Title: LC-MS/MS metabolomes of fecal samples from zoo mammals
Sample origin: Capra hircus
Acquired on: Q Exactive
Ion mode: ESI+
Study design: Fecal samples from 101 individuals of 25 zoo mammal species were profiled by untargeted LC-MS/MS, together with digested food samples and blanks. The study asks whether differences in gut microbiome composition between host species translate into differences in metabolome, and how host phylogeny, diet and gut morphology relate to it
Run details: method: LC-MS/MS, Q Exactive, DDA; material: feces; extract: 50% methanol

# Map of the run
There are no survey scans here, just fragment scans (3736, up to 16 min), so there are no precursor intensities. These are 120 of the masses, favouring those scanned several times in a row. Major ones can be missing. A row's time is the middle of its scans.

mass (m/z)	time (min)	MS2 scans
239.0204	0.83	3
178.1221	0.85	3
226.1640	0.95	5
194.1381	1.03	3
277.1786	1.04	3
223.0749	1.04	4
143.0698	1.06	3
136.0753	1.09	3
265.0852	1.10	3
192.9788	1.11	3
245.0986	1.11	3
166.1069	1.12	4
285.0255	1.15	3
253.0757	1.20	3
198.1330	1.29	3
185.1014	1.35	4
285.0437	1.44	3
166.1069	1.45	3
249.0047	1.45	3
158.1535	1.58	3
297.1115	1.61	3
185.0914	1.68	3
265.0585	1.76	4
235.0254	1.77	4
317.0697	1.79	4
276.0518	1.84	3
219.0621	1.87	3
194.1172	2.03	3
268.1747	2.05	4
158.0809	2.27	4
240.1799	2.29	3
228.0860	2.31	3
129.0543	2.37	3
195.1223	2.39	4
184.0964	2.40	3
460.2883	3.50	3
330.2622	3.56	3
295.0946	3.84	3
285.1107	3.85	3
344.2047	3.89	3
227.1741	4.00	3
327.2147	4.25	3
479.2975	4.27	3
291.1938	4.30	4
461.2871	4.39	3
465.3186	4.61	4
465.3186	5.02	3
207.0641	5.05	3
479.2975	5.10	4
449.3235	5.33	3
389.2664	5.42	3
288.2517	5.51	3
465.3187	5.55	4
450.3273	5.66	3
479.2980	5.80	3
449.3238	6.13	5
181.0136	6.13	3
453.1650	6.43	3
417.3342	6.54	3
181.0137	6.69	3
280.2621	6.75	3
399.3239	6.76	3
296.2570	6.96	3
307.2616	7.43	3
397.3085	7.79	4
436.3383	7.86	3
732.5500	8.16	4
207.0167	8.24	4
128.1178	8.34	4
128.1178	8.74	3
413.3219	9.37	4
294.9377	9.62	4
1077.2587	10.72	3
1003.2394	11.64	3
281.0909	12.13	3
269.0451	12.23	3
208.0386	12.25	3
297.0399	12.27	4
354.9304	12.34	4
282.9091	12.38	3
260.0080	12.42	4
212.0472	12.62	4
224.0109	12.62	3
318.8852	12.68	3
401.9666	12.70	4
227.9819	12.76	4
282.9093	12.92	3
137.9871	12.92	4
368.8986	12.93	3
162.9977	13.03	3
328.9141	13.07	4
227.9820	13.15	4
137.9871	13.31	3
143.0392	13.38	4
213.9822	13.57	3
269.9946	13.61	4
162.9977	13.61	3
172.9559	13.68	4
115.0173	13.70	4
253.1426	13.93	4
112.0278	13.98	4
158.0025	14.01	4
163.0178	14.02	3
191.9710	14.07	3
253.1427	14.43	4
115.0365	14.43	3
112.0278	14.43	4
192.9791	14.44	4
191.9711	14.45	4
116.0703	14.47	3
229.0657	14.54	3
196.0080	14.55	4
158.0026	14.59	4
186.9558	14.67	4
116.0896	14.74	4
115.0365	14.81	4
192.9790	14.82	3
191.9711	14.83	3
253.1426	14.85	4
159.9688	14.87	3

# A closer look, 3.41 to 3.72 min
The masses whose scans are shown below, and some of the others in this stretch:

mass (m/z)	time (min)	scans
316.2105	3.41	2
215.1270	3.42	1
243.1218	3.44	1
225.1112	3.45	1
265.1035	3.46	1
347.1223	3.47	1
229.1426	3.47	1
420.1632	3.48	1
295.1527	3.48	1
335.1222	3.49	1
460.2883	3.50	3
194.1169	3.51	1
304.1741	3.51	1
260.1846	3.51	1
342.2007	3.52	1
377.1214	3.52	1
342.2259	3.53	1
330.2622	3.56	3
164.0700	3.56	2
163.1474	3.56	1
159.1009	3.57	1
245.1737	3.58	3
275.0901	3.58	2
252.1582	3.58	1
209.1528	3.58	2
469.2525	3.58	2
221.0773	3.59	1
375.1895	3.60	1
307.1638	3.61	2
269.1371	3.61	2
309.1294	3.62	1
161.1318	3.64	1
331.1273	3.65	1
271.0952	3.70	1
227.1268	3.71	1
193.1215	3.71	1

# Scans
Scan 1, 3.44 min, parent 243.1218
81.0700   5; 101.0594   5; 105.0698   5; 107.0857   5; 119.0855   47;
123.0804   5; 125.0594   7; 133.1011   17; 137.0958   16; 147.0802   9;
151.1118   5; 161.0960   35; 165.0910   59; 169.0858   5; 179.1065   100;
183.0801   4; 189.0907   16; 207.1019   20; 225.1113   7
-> Assigned product ions: 179.1065 C11H15O2+, 165.0910 C10H13O2+, 161.0960 C11H13O+, 119.0855 C9H11+. Ion formula C12H19O5+; adduct and structure open. Confidence 1.00.

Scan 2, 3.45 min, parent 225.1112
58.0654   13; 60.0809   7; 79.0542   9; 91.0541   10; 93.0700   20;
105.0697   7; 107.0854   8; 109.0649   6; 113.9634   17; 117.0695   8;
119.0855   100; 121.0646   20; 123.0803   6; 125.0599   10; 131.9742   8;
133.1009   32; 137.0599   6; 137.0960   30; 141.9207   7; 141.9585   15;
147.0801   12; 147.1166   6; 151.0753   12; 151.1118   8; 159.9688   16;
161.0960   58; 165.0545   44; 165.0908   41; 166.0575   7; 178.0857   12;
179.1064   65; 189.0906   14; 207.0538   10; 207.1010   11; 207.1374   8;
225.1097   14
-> Ion formula C12H17O4+; adduct and structure open. Confidence 1.00.

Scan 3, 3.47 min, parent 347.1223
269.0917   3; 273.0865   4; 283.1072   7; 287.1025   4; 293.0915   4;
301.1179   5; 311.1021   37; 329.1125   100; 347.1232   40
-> C17H19N2O6+; most likely C17H18N2O6 as [M+H]+. No structure assigned. Confidence 0.89.
Structure candidates for C17H18N2O6 [M+H]+, most likely first:
O=Cc1cc(CCC(=O)O)c(Cc2[nH]c(C=O)cc2CCC(=O)O)[nH]1: 0.21
other: 0.79

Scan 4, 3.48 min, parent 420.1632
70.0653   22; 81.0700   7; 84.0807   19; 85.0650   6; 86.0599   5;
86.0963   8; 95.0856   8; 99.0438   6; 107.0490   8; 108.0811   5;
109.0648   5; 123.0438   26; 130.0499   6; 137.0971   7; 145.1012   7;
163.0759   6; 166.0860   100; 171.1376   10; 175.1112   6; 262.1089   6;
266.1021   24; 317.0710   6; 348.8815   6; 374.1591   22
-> Best ion formula, uncertain: C21H26NO8+. Confidence 0.82.

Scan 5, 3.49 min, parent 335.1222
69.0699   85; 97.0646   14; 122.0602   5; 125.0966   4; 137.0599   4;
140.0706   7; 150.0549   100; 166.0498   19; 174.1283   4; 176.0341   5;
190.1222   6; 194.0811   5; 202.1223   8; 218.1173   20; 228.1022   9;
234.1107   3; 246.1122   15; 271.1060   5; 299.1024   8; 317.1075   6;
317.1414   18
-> Ion formula C16H19N2O6+; adduct and structure open. Confidence 0.95.

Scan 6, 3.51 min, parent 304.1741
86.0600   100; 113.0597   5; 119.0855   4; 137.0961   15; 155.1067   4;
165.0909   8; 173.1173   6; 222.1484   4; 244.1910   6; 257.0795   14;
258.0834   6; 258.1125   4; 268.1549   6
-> C14H26NO6+; most likely C14H25NO6 as [M+H]+. No structure assigned. Confidence 0.89. Likely class: Carboxylic acids and derivatives.
Structure candidates for C14H25NO6 [M+H]+, most likely first:
O=C(O)CCCNC(=O)CCCCCCCC(O)C(=O)O (in silico): 0.12
O=C(O)CCCCCCCC(O)C(=O)NCCCC(=O)O (in silico): 0.06
other: 0.82

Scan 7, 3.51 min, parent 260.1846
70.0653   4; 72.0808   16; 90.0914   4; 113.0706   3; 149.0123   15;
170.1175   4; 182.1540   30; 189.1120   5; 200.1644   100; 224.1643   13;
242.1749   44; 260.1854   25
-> Assigned product ions: 242.1749 C13H24NO3+, 200.1644 C11H22NO2+, 182.1540 C11H20NO+, 72.0808 C4H10N+. Ion formula C13H26NO4+; adduct and structure open. Confidence 1.00.

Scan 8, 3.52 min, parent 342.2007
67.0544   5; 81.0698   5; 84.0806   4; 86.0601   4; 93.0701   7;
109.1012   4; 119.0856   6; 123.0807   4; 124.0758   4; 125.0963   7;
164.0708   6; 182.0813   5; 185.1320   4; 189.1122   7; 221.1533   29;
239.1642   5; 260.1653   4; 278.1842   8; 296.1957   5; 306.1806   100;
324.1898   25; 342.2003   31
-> Assigned ions: 306.1806 C16H24N3O3+, 221.1533 C14H21O2+, 189.1122 C9H17O4+, 164.0708 C9H10NO2+, 125.0963 C8H13O+, 93.0701 C7H9+. C16H28N3O5+; most likely C16H27N3O5 as [M+H]+. No structure assigned. Confidence 0.72.

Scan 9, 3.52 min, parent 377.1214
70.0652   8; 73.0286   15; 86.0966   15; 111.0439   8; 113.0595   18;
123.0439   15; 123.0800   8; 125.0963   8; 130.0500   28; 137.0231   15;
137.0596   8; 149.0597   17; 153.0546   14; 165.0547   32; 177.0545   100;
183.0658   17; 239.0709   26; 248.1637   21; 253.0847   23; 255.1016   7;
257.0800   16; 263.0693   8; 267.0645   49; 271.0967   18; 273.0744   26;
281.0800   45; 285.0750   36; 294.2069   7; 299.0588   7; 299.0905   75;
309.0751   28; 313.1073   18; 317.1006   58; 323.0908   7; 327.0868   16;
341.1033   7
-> Best formula C19H20O8 as [M+H]+; not identified further.

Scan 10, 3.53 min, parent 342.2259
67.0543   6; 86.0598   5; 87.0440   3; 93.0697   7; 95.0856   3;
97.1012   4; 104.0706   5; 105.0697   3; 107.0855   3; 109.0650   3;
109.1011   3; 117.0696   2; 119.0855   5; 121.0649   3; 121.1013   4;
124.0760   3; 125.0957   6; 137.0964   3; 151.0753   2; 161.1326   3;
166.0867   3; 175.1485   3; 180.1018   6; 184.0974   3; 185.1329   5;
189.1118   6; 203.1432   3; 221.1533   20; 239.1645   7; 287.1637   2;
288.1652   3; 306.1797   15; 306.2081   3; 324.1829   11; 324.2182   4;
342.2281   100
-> Assigned ions: 239.1645 C14H23O3+, 221.1533 C14H21O2+, 189.1118 C9H17O4+, 180.1018 C10H14NO2+, 93.0697 C7H9+, 67.0543 C5H7+. Best ion formula, uncertain: C18H32NO5+. Confidence 0.83.

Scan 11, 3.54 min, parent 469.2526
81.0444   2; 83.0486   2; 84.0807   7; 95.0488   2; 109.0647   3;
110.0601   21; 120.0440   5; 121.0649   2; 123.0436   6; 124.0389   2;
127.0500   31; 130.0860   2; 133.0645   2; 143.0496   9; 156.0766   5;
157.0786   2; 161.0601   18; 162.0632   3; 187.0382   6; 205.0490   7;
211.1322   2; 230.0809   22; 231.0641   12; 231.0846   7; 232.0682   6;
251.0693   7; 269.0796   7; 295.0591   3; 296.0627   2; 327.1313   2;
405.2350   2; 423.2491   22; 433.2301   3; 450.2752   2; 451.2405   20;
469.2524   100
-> Mass differences fit CH2O2 to 423.2491. By mass alone: 156.0766 C6H10N3O2+, 127.0500 C5H7N2O2+, 110.0601 C6H8NO+, 109.0647 C7H9O+, 84.0807 C5H10N+.

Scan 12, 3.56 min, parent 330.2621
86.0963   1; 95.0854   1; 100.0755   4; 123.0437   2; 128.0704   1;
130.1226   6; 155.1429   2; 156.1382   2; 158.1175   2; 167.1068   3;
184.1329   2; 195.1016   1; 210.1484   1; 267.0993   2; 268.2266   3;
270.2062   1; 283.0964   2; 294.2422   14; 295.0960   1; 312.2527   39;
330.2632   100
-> C18H36NO4+; most likely C18H35NO4 as [M+H]+. No structure assigned. Confidence 0.71.

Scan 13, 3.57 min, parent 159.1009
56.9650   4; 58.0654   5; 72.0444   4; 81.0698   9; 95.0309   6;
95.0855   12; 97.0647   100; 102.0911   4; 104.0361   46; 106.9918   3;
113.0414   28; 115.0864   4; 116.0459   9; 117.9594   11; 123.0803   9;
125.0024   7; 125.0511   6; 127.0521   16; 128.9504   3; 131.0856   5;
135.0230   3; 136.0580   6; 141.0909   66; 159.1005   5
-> Fragments: 141.0909 C8H13O2+, 97.0647 C6H9O+, 95.0855 C7H11+. C8H15O3+; most likely C8H14O3 as [M+H]+. No structure assigned. Confidence 0.93.

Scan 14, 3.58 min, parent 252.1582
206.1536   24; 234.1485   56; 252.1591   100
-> Assigned ions: 234.1485 C14H20NO2+, 206.1536 C13H20NO+. C14H22NO3+; most likely C14H21NO3 as [M+H]+. No structure assigned. Confidence 0.90.
Structure candidates for C14H21NO3 [M+H]+, most likely first:
2-[(2-hydroxy-2-phenylethyl)amino]-4-methylpentanoic acid, CC(C)CC(NCC(O)c1ccccc1)C(=O)O: 0.14
CCCCN1CCC2C=CCC(C(=O)O)C2C1=O: 0.05
other: 0.81

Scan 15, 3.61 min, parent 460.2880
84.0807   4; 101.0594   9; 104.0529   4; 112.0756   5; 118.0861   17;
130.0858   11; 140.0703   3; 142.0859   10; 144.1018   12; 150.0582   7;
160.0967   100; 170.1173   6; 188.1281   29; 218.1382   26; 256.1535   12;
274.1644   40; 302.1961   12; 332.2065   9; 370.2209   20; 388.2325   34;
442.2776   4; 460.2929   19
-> Assigned product ions: 274.1644 C13H24NO5+, 160.0967 C7H14NO3+. Best ion formula, uncertain: C23H42NO8+. Confidence 0.83.

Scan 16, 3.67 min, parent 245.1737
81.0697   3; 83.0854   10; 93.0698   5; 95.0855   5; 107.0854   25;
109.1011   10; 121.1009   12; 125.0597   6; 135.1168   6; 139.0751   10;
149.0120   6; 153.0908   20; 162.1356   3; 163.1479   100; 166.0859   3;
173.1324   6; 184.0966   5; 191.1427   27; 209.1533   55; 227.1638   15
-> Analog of 3-hydroxylauric acid (CCCCCCCCCC(O)CC(=O)O); mass difference +27.9949, +CO. Likely C13H24O4, observed as [M+H]+. Treat the relationship as a lead only.

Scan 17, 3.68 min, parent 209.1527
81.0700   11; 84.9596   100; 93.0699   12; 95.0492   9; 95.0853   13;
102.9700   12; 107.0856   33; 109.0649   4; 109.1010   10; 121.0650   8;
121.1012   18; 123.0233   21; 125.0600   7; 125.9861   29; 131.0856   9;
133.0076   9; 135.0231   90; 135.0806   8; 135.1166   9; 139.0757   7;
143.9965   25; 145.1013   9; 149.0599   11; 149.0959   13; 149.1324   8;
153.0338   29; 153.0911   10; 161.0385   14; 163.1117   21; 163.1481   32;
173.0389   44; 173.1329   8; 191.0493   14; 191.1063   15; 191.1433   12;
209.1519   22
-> Elutes with scan 16, and the two masses fit one molecule, C13H24O4, as [M+H]+ there and [M+H-2H2O]+ here. The ion is then C13H21O2+.

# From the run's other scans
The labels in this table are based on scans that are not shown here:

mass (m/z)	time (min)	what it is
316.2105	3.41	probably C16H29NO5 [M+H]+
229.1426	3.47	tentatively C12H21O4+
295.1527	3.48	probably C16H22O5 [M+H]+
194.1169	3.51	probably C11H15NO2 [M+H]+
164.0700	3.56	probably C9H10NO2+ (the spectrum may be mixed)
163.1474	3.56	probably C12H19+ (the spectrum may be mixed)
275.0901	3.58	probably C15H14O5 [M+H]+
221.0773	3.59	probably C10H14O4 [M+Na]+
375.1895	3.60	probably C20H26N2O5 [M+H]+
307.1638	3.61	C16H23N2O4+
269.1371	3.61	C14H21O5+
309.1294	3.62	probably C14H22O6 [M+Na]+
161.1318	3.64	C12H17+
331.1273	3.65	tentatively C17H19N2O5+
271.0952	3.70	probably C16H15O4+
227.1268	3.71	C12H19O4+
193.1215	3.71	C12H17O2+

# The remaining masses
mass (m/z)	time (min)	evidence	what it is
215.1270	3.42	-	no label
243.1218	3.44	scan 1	C12H19O5+
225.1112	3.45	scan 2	C12H17O4+
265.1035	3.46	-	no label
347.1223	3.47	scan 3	probably C17H18N2O6 [M+H]+
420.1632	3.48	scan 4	tentatively C21H26NO8+
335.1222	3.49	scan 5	C16H19N2O6+
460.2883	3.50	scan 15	tentatively C23H42NO8+
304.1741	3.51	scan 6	probably C14H25NO6 [M+H]+
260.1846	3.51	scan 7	C13H26NO4+
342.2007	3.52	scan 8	probably C16H27N3O5 [M+H]+
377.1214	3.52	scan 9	probably C19H20O8 [M+H]+
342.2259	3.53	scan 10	tentatively C18H32NO5+
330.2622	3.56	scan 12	probably C18H35NO4 [M+H]+
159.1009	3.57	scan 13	probably C8H14O3 [M+H]+
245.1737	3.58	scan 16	probably C13H24O4 [M+H]+
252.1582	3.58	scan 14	probably C14H21NO3 [M+H]+
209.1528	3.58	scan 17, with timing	probably [M+H-2H2O]+ of the molecule that gives 245.1737 (C13H24O4)
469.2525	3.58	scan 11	no label

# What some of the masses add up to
- At 3.58 min, 2 masses probably come from one molecule, C13H24O4: 245.1737 [M+H]+ and 209.1528 [M+H-2H2O]+.